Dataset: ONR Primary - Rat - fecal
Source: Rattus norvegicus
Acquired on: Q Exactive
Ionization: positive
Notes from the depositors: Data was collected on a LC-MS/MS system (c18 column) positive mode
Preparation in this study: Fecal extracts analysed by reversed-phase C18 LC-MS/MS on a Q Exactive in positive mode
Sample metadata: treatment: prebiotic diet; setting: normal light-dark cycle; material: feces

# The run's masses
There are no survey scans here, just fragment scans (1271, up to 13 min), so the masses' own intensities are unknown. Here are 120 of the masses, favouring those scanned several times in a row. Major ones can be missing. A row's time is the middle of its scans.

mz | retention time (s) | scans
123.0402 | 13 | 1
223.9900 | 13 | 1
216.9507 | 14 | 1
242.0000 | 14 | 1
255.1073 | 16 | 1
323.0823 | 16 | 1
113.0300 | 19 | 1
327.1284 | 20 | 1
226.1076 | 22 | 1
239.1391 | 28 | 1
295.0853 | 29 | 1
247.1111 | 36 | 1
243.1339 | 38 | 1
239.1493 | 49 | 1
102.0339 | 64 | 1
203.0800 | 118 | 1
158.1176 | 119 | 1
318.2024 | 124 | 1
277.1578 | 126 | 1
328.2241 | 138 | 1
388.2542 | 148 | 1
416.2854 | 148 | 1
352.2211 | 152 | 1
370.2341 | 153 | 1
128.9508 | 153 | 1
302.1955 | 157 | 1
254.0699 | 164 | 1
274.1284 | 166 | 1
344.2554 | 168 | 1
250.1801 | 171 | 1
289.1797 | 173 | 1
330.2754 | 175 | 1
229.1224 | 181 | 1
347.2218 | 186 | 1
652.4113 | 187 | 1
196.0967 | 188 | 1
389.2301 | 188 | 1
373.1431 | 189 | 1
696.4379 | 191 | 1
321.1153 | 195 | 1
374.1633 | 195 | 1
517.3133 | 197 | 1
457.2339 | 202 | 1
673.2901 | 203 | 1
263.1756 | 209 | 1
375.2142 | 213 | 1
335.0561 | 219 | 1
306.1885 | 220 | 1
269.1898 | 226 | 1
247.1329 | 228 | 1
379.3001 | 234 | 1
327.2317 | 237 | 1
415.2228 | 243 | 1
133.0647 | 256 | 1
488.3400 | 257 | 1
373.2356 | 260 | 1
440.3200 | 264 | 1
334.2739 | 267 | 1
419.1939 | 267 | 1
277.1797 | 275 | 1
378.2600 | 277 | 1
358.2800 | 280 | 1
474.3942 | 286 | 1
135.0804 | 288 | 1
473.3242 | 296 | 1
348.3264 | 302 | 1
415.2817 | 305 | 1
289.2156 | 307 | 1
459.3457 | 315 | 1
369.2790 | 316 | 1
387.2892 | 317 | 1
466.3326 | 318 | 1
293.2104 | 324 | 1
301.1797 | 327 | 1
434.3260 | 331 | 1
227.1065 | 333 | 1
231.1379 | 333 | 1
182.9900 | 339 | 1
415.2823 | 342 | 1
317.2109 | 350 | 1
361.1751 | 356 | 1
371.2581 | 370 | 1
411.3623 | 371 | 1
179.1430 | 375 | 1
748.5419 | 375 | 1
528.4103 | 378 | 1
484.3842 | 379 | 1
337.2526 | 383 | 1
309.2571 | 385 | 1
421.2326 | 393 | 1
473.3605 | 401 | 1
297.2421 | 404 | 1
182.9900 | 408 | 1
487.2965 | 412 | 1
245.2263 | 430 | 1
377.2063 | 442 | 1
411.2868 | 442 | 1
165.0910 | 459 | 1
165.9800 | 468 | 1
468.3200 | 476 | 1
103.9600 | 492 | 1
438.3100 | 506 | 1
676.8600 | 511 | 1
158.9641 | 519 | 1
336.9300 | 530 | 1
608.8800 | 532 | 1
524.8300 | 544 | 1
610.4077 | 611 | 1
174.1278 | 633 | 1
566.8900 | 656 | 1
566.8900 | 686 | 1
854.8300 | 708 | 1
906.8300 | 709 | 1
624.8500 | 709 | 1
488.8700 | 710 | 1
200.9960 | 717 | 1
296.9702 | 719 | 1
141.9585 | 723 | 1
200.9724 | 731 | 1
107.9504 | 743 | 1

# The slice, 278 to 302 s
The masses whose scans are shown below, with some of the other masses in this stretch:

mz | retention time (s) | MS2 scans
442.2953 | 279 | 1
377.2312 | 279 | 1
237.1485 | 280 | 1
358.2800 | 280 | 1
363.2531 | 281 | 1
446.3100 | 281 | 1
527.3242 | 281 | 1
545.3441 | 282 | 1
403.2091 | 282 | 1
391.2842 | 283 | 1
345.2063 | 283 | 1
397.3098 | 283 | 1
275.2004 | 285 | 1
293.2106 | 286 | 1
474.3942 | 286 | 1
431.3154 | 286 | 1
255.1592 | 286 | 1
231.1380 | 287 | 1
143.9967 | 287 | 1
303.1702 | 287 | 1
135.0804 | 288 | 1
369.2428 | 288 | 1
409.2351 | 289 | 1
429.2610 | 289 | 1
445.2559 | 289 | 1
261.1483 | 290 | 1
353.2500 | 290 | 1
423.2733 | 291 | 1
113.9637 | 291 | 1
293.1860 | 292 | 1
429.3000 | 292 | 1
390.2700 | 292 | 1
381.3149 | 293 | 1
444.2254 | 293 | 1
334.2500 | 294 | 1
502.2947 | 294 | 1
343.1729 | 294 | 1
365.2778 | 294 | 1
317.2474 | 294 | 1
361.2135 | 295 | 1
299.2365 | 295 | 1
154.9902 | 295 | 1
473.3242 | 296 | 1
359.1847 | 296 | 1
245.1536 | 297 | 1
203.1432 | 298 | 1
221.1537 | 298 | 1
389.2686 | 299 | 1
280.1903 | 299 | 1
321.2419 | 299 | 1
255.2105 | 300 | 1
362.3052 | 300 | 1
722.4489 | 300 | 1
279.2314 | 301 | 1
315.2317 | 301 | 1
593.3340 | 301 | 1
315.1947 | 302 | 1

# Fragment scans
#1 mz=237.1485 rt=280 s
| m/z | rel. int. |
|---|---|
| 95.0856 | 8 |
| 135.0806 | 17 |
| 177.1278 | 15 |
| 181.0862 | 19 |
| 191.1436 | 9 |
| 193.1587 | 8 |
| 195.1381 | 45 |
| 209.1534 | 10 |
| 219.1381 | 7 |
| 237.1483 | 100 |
The ion is C14H21O3+.
Peaks: 95.0856: C7H11+ loss of C7H10O3 | 135.0806: C9H11O+ loss of C5H10O2 | 177.1278: C12H17O+ loss of C2H4O2 | 181.0862: C10H13O3+ loss of C4H8 | 191.1436: C13H19O+ loss of CH2O2 | 193.1587: C13H21O+ loss of CO2 | 195.1381: C12H19O2+ loss of C2H2O | 209.1534: C13H21O2+ loss of CO | 219.1381: C14H19O2+ loss of H2O | 237.1483: C14H21O3+ (precursor)

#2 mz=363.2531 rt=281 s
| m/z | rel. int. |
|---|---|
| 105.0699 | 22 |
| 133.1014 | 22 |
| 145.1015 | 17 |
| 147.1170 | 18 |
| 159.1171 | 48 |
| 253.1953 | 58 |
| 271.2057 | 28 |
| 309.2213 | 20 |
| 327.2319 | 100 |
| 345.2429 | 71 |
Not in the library, but it fragments like Digitoxigenin (CC12CCC(O)CC1CCC1C2CCC2(C)C(C3=CC(=O)OC3)CCC12O) offset by -12.0000 = -C. So [M+H]+ of C22H34O4. The scaffold is a hypothesis.
Peaks: 105.0699: C8H9+ | 133.1014: C10H13+ | 145.1015: C11H13+ | 147.1170: C11H15+ | 159.1171: C12H15+ | 309.2213: C22H29O+ loss of 3 H2O | 327.2319: C22H31O2+ loss of 2 H2O | 345.2429: C22H33O3+ loss of H2O

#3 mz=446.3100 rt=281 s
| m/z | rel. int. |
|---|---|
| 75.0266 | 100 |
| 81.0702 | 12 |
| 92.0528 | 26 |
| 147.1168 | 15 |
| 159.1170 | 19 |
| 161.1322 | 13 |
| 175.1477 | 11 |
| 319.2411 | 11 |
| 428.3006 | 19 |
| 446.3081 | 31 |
Ion formula probably C27H44NO2S+.
Peaks: 75.0266: C3H7S+ | 81.0702: C6H9+ | 92.0528: C3H10NS+ | 147.1168: C11H15+ | 159.1170: C12H15+ | 161.1322: C12H17+ | 175.1477: C13H19+ | 446.3081: C27H44NO2S+ (precursor)
Structure candidates, most likely first: CSCCNC(=O)CCC(C)C1CCC2C3C(O)C(O)C4CC(O)CCC4(C)C3CCC12C as [M+H-2H2O]+ 0.17 | CSCCNC(=O)CCC(C)C1CCC2C3C(O)CC4CC(=O)CCC4(C)C3CCC12C as [M+H-H2O]+ (in silico) 0.06 | other 0.77

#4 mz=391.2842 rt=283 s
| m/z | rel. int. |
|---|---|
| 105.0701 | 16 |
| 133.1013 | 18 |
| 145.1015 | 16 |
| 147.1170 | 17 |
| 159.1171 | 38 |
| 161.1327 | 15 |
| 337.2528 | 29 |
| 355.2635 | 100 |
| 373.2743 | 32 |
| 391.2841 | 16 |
Ion C24H39O4+, likely [M+H]+ of C24H38O4; structure open. Likely class: Steroids and steroid derivatives.
Peaks: 105.0701: C8H9+ | 133.1013: C10H13+ | 145.1015: C11H13+ | 147.1170: C11H15+ | 159.1171: C12H15+ | 161.1327: C12H17+ | 337.2528: C24H33O+ loss of 3 H2O | 355.2635: C24H35O2+ loss of 2 H2O | 373.2743: C24H37O3+ loss of H2O | 391.2841: C24H39O4+ (precursor)
Structure candidates for C24H38O4 [M+H]+, most likely first: CC(CCC(=O)O)C1CCC2C3CC(=O)C4CC(O)CCC4(C)C3CCC12C 0.09 | 3beta,7beta-Dihydroxychol-5-en-24-oic Acid, CC(CCC(=O)O)C1CCC2C3C(O)C=C4CC(O)CCC4(C)C3CCC12C 0.05 | other 0.86

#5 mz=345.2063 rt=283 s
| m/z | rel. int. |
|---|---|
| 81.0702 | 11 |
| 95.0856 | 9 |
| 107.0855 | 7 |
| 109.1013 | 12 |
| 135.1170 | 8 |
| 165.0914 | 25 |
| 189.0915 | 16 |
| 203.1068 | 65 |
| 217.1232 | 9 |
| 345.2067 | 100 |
The ion is C21H29O4+.
Peaks: 81.0702: C6H9+ | 95.0856: C7H11+ | 107.0855: C8H11+ | 109.1013: C8H13+ | 135.1170: C10H15+ | 165.0914: C10H13O2+ loss of C11H16O2 | 189.0915: C12H13O2+ loss of C9H16O2 | 203.1068: C13H15O2+ loss of C8H14O2 | 217.1232: C14H17O2+ loss of C7H12O2 | 345.2067: C21H29O4+ (precursor)

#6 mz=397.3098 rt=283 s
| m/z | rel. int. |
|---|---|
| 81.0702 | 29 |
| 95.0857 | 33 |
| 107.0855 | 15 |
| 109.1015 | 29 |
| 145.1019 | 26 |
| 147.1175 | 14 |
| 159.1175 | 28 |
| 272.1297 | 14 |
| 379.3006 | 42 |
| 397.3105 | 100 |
The ion is C27H41O2+. Likely class: Steroids and steroid derivatives.
Peaks: 81.0702: C6H9+ | 95.0857: C7H11+ | 107.0855: C8H11+ | 109.1015: C8H13+ | 145.1019: C11H13+ | 147.1175: C11H15+ | 159.1175: C12H15+ | 379.3006: C27H39O+ loss of H2O | 397.3105: C27H41O2+ (precursor)

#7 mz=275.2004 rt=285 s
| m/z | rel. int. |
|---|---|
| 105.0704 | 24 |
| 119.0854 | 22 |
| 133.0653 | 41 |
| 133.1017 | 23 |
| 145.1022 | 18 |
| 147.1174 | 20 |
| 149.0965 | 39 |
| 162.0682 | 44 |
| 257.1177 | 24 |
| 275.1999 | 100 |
The ion is C18H27O2+.
Peaks: 105.0704: C8H9+ loss of C10H18O2 | 119.0854: C9H11+ loss of C9H16O2 | 133.0653: C9H9O+ loss of C9H18O | 133.1017: C10H13+ loss of C8H14O2 | 145.1022: C11H13+ loss of C7H14O2 | 147.1174: C11H15+ loss of C7H12O2 | 149.0965: C10H13O+ loss of C8H14O | 162.0682: C10H10O2+• | 275.1999: C18H27O2+ (precursor)

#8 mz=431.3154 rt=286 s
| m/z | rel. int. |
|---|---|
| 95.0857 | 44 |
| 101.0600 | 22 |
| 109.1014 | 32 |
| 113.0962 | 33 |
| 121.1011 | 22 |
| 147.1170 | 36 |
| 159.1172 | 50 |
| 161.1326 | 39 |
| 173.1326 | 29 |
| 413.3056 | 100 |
The ion is C27H43O4+. Likely class: Steroids and steroid derivatives.
Peaks: 95.0857: C7H11+ | 101.0600: C5H9O2+ | 109.1014: C8H13+ | 113.0962: C7H13O+ | 121.1011: C9H13+ | 147.1170: C11H15+ | 159.1172: C12H15+ | 161.1326: C12H17+ | 173.1326: C13H17+ | 413.3056: C27H41O3+ loss of H2O

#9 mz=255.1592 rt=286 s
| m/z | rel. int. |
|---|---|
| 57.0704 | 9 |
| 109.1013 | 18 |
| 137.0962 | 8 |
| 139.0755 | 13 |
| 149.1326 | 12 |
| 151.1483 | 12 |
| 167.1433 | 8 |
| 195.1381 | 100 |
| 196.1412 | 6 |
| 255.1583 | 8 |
Ion C14H23O4+, likely [M+H]+ of C14H22O4; structure open.
Peaks: 57.0704: C4H9+ loss of C10H14O4 | 109.1013: C8H13+ loss of C6H10O4 | 137.0962: C9H13O+ loss of C5H10O3 | 139.0755: C8H11O2+ loss of C6H12O2 | 149.1326: C11H17+ loss of C3H6O4 | 151.1483: C11H19+ loss of C3H4O4 | 167.1433: C11H19O+ loss of C3H4O3 | 195.1381: C12H19O2+ loss of C2H4O2 | 255.1583: C14H23O4+ (precursor)

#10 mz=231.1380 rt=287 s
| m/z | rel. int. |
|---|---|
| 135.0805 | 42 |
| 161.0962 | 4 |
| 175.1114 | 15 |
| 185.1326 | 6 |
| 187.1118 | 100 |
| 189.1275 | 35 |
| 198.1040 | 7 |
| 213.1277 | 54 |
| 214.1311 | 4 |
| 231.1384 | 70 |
The ion is C15H19O2+.
Peaks: 135.0805: C9H11O+ loss of C6H8O | 161.0962: C11H13O+ loss of C4H6O | 175.1114: C12H15O+ loss of C3H4O | 185.1326: C14H17+ loss of CH2O2 | 187.1118: C13H15O+ loss of C2H4O | 189.1275: C13H17O+ loss of C2H2O | 213.1277: C15H17O+ loss of H2O | 231.1384: C15H19O2+ (precursor)

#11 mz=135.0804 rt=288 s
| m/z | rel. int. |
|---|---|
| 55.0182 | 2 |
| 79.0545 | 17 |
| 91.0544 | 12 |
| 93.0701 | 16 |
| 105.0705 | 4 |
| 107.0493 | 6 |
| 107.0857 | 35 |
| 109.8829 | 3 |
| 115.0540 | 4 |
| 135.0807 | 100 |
The ion is C9H11O+.
Peaks: 55.0182: C3H3O+ loss of C6H8 | 79.0545: C6H7+ loss of C3H4O | 91.0544: C7H7+ loss of C2H4O | 93.0701: C7H9+ loss of C2H2O | 105.0705: C8H9+ loss of CH2O | 107.0493: C7H7O+ loss of C2H4 | 107.0857: C8H11+ loss of CO | 135.0807: C9H11O+ (precursor)

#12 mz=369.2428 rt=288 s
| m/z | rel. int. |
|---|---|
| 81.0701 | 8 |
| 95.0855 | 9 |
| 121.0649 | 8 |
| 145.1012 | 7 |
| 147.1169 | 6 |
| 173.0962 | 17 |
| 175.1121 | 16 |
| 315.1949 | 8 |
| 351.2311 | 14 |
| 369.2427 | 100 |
The ion is C24H33O3+. Likely class: Steroids and steroid derivatives.
Peaks: 81.0701: C6H9+ | 95.0855: C7H11+ | 121.0649: C8H9O+ | 145.1012: C11H13+ | 147.1169: C11H15+ | 173.0962: C12H13O+ loss of C12H20O2 | 175.1121: C12H15O+ loss of C12H18O2 | 315.1949: C20H27O3+ loss of C4H6 | 351.2311: C24H31O2+ loss of H2O | 369.2427: C24H33O3+ (precursor)

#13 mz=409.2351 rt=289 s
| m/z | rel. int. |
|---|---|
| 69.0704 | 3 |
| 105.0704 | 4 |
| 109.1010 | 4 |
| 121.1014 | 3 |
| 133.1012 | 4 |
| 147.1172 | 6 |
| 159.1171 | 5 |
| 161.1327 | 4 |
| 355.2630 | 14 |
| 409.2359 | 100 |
Ion C24H34NaO4+, likely [M+Na]+ of C24H34O4; structure open.
Peaks: 69.0704: C5H9+ | 105.0704: C8H9+ | 109.1010: C8H13+ | 121.1014: C9H13+ | 133.1012: C10H13+ | 147.1172: C11H15+ | 159.1171: C12H15+ | 161.1327: C12H17+ | 409.2359: C24H34NaO4+ (precursor)
Structure candidates for C24H34O4 [M+Na]+, most likely first: Bufalin, CC12CCC(O)CC1CCC1C2CCC2(C)C(c3ccc(=O)oc3)CCC12O 0.33 | CC12CCC3(CC1=CCC1C2CCC2(C)C1CCC21CCC(=O)O1)OCCO3 0.04 | other 0.63

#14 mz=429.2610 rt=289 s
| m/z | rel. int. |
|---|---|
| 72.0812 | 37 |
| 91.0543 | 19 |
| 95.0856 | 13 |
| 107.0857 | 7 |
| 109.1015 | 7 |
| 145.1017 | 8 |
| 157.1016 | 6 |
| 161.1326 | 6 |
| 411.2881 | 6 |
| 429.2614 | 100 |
Ion C24H38NaO5+, likely [M+Na]+ of C24H38O5; structure open. A better scan would help confirm this.
Peaks: 91.0543: C7H7+ | 95.0856: C7H11+ | 107.0857: C8H11+ | 109.1015: C8H13+ | 145.1017: C11H13+ | 157.1016: C12H13+ | 161.1326: C12H17+ | 429.2614: C24H38NaO5+ (precursor)
Structure candidates for C24H38O5 [M+Na]+, most likely first: 3-alpha-7-beta-12-keto, CC(CCC(=O)O)C1CCC2C3C(O)CC4CC(O)CCC4(C)C3CC(=O)C12C 0.12 | other 0.88

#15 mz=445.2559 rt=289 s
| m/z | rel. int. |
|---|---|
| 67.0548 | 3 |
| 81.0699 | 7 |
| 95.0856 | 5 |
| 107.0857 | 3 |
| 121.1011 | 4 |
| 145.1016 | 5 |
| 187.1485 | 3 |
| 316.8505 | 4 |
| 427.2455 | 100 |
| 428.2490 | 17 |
Ion C24H38NaO6+, likely [M+Na]+ of C24H38O6; structure open.
Peaks: 81.0699: C6H9+ | 95.0856: C7H11+ | 145.1016: C11H13+ | 427.2455: C24H36NaO5+ loss of H2O

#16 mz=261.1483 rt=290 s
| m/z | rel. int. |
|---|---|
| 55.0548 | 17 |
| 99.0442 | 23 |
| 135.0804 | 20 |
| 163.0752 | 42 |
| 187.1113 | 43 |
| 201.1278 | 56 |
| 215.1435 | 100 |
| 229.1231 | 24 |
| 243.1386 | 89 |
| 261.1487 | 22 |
The ion is C16H21O3+.
Peaks: 55.0548: C4H7+ | 99.0442: C5H7O2+ loss of C11H14O | 135.0804: C9H11O+ loss of C7H10O2 | 163.0752: C10H11O2+ loss of C6H10O | 187.1113: C13H15O+ loss of C3H6O2 | 201.1278: C14H17O+ loss of C2H4O2 | 215.1435: C15H19O+ loss of CH2O2 | 229.1231: C15H17O2+ loss of CH4O | 243.1386: C16H19O2+ loss of H2O | 261.1487: C16H21O3+ (precursor)

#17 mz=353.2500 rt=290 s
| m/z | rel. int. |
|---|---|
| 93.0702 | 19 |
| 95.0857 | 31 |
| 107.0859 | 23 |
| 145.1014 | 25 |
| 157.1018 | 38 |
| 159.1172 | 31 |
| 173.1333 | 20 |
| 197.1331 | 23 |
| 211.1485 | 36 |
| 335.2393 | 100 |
Precursor loses H2O to 335.2393. Low-mass fragments fit 173.1333 C13H17+, 157.1018 C12H13+, 145.1014 C11H13+, 107.0859 C8H11+, 95.0857 C7H11+, 93.0702 C7H9+.

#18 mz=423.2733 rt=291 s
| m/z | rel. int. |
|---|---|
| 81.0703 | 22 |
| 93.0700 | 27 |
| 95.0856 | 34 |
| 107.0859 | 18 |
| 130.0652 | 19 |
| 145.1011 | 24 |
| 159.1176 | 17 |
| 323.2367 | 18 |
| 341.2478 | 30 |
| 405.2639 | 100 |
Elutes with scan 15, and together they fit one molecule, C24H38O6, as [M+Na]+ there and [M+H]+ here. That would make the ion C24H39O6+.
Peaks: 81.0703: C6H9+ | 93.0700: C7H9+ | 95.0856: C7H11+ | 107.0859: C8H11+ | 145.1011: C11H13+ | 159.1176: C12H15+ | 323.2367: C23H31O+ | 341.2478: C23H33O2+ | 405.2639: C24H37O5+ loss of H2O

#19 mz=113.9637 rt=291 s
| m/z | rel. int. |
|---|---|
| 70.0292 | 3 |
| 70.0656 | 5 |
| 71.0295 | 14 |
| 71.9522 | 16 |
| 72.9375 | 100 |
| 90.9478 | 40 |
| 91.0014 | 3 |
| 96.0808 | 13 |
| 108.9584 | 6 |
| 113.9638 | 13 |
Likely iron adduct ion: FeC2H4NO+.

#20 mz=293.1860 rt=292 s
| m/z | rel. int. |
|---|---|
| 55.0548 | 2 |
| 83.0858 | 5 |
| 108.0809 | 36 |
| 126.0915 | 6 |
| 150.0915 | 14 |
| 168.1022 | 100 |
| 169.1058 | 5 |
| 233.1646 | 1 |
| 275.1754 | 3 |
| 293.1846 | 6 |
The ion is C16H25N2O3+.
Peaks: 83.0858: C6H11+ | 108.0809: C7H10N+ loss of C9H15NO3 | 126.0915: C7H12NO+ loss of C9H13NO2 | 150.0915: C9H12NO+ loss of C7H13NO2 | 168.1022: C9H14NO2+ loss of C7H11NO | 293.1846: C16H25N2O3+ (precursor)

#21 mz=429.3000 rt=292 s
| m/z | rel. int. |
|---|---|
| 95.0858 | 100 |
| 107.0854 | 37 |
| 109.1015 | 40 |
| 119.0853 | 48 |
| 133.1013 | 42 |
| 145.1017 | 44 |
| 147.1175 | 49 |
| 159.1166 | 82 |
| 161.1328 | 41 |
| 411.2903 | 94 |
The ion is C27H41O4+.
Peaks: 95.0858: C7H11+ | 107.0854: C8H11+ | 109.1015: C8H13+ | 119.0853: C9H11+ | 133.1013: C10H13+ | 145.1017: C11H13+ | 147.1175: C11H15+ | 159.1166: C12H15+ | 161.1328: C12H17+ | 411.2903: C27H39O3+ loss of H2O

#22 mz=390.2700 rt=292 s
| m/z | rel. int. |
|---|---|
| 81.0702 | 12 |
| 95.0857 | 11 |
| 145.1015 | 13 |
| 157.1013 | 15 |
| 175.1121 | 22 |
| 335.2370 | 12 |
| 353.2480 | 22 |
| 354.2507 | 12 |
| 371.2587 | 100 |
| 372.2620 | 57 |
Ion C24H37O4+, likely [M+H]+ of C24H36O4; structure open. Likely class: Steroids and steroid derivatives. The selected precursor is its M+1 isotope peak.

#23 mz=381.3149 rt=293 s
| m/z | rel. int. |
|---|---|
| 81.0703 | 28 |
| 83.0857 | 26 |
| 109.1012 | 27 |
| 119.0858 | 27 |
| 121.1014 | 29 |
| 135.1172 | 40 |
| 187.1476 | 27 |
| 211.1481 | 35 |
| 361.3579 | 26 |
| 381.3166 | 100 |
The ion is C27H41O+. Likely class: Steroids and steroid derivatives.
Peaks: 81.0703: C6H9+ | 83.0857: C6H11+ | 109.1012: C8H13+ | 119.0858: C9H11+ | 121.1014: C9H13+ | 135.1172: C10H15+ | 187.1476: C14H19+ loss of C13H22O | 211.1481: C16H19+ loss of C11H22O | 381.3166: C27H41O+ (precursor)
Structure candidates, most likely first: Secalciferol, C=C1CCC(O)CC1=CC=C1CCCC2(C)C1CCC2C(C)CCC(O)C(C)(C)O as [M+H-2H2O]+ 0.25 | Calcitriol, C=C1C(=CC=C2CCCC3(C)C2CCC3C(C)CCCC(C)(C)O)CC(O)CC1O as [M+H-2H2O]+ 0.09 | epoxy-7alpha-hydroxycholesterol, CC(CCC1OC1(C)C)C1CCC2C3C(O)C=C4CC(O)CCC4(C)C3CCC12C as [M+H-2H2O]+ 0.06 | CC(CCCC(C)(C)O)C1CCC2C3=CC=C4CC(O)CC(O)C4(C)C3CCC21C as [M+H-2H2O]+ 0.06 | C=C1C(=CC=C2CCCC3(C)C2CCC3C(C)CC=CC=O)CC(C)CC1C as [M+H]+ 0.04 | other 0.50

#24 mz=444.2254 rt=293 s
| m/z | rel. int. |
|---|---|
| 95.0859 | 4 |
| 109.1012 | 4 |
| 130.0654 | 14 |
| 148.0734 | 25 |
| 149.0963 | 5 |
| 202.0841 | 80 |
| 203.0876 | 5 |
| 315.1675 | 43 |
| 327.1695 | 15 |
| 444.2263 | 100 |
Ion formula probably C25H31N3NaO3+.
Peaks: 95.0859: C7H11+ | 109.1012: C8H13+ | 130.0654: C9H8N+ | 148.0734: C7H11NNaO+ | 149.0963: C10H13O+ | 202.0841: C10H13NNaO2+ | 315.1675: C16H24N2NaO3+ loss of C9H7N | 327.1695: C17H24N2NaO3+ loss of C8H7N | 444.2263: C25H31N3NaO3+ (precursor)

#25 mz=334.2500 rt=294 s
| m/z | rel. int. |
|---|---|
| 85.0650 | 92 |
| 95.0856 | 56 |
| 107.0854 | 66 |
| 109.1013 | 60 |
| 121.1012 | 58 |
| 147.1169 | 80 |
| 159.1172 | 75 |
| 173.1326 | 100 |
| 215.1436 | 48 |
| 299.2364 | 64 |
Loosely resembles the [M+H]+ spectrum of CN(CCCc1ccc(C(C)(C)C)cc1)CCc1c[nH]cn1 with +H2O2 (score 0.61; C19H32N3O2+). Low-mass fragments fit 173.1326 C13H17+, 159.1172 C12H15+, 147.1169 C11H15+, 121.1012 C9H13+, 109.1013 C8H13+, 107.0854 C8H11+, 95.0856 C7H11+, 85.0650 C5H9O+.

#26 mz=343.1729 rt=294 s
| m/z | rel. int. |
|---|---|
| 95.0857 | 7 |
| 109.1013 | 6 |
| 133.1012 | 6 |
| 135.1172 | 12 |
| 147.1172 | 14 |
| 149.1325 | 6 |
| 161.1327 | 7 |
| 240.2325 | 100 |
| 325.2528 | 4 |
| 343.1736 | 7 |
Low-mass fragments fit 161.1327 C12H17+, 149.1325 C11H17+, 147.1172 C11H15+, 135.1172 C10H15+, 133.1012 C10H13+, 109.1013 C8H13+, 95.0857 C7H11+.

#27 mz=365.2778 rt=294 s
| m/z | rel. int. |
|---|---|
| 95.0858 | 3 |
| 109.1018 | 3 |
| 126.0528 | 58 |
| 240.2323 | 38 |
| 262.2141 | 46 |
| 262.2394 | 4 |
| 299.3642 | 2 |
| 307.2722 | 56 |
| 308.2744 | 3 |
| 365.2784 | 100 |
[M+Na]+ of C19H38N2O3: Lauramidopropyl betaine, CCCCCCCCCCCC(=O)NCCC[N+](C)(C)CC(=O)[O-], or an isomer much like it.
Peaks: 95.0858: C7H11+ | 109.1018: C8H13+ | 126.0528: C4H9NNaO2+ | 240.2323: C15H30NO+ loss of C4H8NNaO2 | 262.2141: C15H29NNaO+ loss of C4H9NO2 | 307.2722: C17H36N2NaO+ loss of C2H2O2 | 365.2784: C19H38N2NaO3+ (precursor)

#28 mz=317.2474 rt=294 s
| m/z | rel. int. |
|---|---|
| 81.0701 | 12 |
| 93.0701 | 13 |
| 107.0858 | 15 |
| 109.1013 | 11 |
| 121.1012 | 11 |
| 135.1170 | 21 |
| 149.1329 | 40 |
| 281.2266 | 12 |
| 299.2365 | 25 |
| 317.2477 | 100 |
The ion is C21H33O2+.
Peaks: 81.0701: C6H9+ | 93.0701: C7H9+ | 107.0858: C8H11+ | 109.1013: C8H13+ | 121.1012: C9H13+ loss of C12H20O2 | 135.1170: C10H15+ loss of C11H18O2 | 149.1329: C11H17+ loss of C10H16O2 | 281.2266: C21H29+ loss of 2 H2O | 299.2365: C21H31O+ loss of H2O | 317.2477: C21H33O2+ (precursor)

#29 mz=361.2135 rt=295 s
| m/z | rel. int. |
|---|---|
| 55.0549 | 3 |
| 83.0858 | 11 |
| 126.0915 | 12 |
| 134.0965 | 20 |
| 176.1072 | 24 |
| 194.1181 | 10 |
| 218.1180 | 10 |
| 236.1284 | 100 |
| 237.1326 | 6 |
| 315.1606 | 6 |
Formula candidates: C20H29N2O4+, score 0.10. Low-mass fragments fit 134.0965 C9H12N+, 126.0915 C7H12NO+, 83.0858 C6H11+.

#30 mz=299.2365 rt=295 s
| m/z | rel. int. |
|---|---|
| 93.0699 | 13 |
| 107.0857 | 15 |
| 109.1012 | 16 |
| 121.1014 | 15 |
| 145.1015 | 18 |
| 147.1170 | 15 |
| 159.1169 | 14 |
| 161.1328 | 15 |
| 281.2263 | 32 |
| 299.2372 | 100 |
The ion is C21H31O+. Likely class: Steroids and steroid derivatives.
Peaks: 93.0699: C7H9+ | 107.0857: C8H11+ loss of C13H20O | 109.1012: C8H13+ loss of C13H18O | 121.1014: C9H13+ loss of C12H18O | 145.1015: C11H13+ loss of C10H18O | 147.1170: C11H15+ loss of C10H16O | 159.1169: C12H15+ loss of C9H16O | 161.1328: C12H17+ loss of C9H14O | 281.2263: C21H29+ loss of H2O | 299.2372: C21H31O+ (precursor)

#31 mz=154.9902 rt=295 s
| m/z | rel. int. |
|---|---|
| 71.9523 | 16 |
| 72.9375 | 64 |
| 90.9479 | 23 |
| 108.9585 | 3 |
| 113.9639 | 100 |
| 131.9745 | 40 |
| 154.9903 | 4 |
Reads as inorganic or metal-containing ion.

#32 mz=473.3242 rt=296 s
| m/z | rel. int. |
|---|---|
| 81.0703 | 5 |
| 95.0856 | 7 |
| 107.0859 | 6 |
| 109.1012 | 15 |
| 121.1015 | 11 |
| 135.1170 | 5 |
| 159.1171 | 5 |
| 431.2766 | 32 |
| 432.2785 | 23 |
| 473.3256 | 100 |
Ion formula probably C27H46NaO5+.
Peaks: 81.0703: C6H9+ | 95.0856: C7H11+ | 107.0859: C8H11+ | 109.1012: C8H13+ | 121.1015: C9H13+ | 135.1170: C10H15+ | 159.1171: C12H15+ | 431.2766: C24H40NaO5+ loss of C3H6 | 473.3256: C27H46NaO5+ (precursor)

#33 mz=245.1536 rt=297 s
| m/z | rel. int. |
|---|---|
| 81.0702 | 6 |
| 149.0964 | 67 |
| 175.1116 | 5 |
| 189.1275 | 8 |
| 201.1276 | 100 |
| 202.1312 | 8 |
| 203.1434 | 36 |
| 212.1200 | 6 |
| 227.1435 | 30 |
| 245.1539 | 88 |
The ion is C16H21O2+. Likely class: Benzopyrans.
Peaks: 81.0702: C6H9+ loss of C10H12O2 | 149.0964: C10H13O+ loss of C6H8O | 175.1116: C12H15O+ loss of C4H6O | 189.1275: C13H17O+ loss of C3H4O | 201.1276: C14H17O+ loss of C2H4O | 203.1434: C14H19O+ loss of C2H2O | 227.1435: C16H19O+ loss of H2O | 245.1539: C16H21O2+ (precursor)

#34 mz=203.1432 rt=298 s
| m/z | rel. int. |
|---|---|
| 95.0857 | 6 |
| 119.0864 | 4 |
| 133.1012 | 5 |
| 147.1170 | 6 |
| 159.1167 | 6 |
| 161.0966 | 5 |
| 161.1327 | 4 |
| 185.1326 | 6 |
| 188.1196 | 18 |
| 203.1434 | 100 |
The ion is C14H19O+.
Peaks: 95.0857: C7H11+ loss of C7H8O | 119.0864: C9H11+ loss of C5H8O | 133.1012: C10H13+ loss of C4H6O | 147.1170: C11H15+ loss of C3H4O | 159.1167: C12H15+ loss of C2H4O | 161.0966: C11H13O+ loss of C3H6 | 161.1327: C12H17+ loss of C2H2O | 185.1326: C14H17+ loss of H2O | 188.1196: C13H16O+• | 203.1434: C14H19O+ (precursor)

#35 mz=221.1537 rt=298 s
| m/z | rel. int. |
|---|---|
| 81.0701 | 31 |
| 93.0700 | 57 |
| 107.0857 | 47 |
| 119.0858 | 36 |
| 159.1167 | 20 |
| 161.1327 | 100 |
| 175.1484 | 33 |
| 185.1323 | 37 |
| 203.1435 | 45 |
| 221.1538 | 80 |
The ion is C14H21O2+.
Peaks: 81.0701: C6H9+ loss of C8H12O2 | 93.0700: C7H9+ loss of C7H12O2 | 107.0857: C8H11+ loss of C6H10O2 | 119.0858: C9H11+ loss of C5H10O2 | 159.1167: C12H15+ loss of C2H6O2 | 161.1327: C12H17+ loss of C2H4O2 | 175.1484: C13H19+ loss of CH2O2 | 185.1323: C14H17+ loss of 2 H2O | 203.1435: C14H19O+ loss of H2O | 221.1538: C14H21O2+ (precursor)

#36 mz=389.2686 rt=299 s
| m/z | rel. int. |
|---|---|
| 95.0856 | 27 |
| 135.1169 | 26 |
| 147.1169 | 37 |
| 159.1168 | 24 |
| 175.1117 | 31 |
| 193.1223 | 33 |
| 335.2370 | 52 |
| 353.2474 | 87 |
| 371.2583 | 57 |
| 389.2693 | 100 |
The ion is C24H37O4+.
Peaks: 95.0856: C7H11+ | 135.1169: C10H15+ | 147.1169: C11H15+ | 159.1168: C12H15+ | 175.1117: C12H15O+ | 193.1223: C12H17O2+ loss of C12H20O2 | 335.2370: C24H31O+ loss of 3 H2O | 353.2474: C24H33O2+ loss of 2 H2O | 371.2583: C24H35O3+ loss of H2O | 389.2693: C24H37O4+ (precursor)

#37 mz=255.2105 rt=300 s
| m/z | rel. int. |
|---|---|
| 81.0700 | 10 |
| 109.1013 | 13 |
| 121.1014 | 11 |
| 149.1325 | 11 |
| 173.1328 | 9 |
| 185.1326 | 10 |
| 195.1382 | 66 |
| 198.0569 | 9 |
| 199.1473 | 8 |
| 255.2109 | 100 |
Ion formula probably C19H27+. A better scan would help confirm this.

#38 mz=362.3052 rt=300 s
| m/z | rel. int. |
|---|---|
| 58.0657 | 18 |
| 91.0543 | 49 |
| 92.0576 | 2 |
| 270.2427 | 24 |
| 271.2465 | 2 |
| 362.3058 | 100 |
[M]+ of C23H40NO2; probably C[N+](C)(CCCCCCCCCCCCCC(=O)O)Cc1ccccc1 or a near isomer.
Peaks: 58.0657: C3H8N+ | 91.0543: C7H7+ | 270.2427: C16H32NO2+ loss of C7H8 | 362.3058: C23H40NO2+ (precursor)

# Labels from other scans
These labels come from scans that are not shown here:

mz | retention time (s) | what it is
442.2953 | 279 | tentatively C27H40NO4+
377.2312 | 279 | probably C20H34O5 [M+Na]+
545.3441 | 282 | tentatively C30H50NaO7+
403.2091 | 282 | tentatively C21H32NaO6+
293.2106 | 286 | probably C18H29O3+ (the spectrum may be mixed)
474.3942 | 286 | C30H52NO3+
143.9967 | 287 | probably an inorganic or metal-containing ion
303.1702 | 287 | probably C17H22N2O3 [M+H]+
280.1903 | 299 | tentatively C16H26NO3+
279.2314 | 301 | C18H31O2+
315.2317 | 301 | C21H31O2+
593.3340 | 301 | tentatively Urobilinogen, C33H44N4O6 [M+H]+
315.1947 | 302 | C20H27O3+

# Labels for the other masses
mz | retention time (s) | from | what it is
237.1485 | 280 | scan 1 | C14H21O3+
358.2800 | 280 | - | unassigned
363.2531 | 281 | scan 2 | probably C22H34O4 [M+H]+
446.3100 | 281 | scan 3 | tentatively C27H44NO2S+
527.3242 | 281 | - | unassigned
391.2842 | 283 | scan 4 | probably C24H38O4 [M+H]+
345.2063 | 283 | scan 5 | C21H29O4+
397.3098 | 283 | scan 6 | C27H41O2+
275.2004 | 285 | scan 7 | C18H27O2+
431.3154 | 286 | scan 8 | C27H43O4+
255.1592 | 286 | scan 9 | probably C14H22O4 [M+H]+
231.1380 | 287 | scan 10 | C15H19O2+
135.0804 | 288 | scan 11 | C9H11O+
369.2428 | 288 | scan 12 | C24H33O3+
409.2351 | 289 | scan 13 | probably C24H34O4 [M+Na]+
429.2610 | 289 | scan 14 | probably C24H38O5 [M+Na]+
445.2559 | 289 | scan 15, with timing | probably [M+Na]+ of the molecule that gives 423.2733 (C24H38O6)
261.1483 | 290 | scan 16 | C16H21O3+
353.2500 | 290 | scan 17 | unassigned
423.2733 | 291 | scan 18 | probably C24H38O6 [M+H]+
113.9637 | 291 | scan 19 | probably an iron adduct ion
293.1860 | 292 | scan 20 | C16H25N2O3+
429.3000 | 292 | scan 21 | C27H41O4+
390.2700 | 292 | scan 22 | perhaps an isotope peak of C24H37O4+
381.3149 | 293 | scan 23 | C27H41O+
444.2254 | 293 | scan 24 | tentatively C25H31N3NaO3+
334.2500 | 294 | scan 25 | unassigned
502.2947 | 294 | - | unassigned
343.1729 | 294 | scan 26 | unassigned
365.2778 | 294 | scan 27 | Lauramidopropyl betaine or an isomer, C19H38N2O3 [M+Na]+, usually a lab contaminant
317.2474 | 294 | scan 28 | C21H33O2+
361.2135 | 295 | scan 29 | unassigned
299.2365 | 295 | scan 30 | C21H31O+
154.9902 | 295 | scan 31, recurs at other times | probably an inorganic or metal-containing ion (perhaps background, or a peak's tail)
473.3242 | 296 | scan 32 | tentatively C27H46NaO5+
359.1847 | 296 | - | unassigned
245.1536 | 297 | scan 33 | C16H21O2+
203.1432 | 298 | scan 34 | C14H19O+
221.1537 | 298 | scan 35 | C14H21O2+
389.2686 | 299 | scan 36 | C24H37O4+
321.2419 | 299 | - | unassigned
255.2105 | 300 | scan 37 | tentatively C19H27+
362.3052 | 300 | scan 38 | likely C[N+](C)(CCCCCCCCCCCCCC(=O)O)Cc1ccccc1 or an isomer, C23H40NO2 [M]+
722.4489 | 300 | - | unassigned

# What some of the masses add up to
- At 291 s, 2 masses probably come from one molecule, C24H38O6: 423.2733 [M+H]+ and 445.2559 [M+Na]+.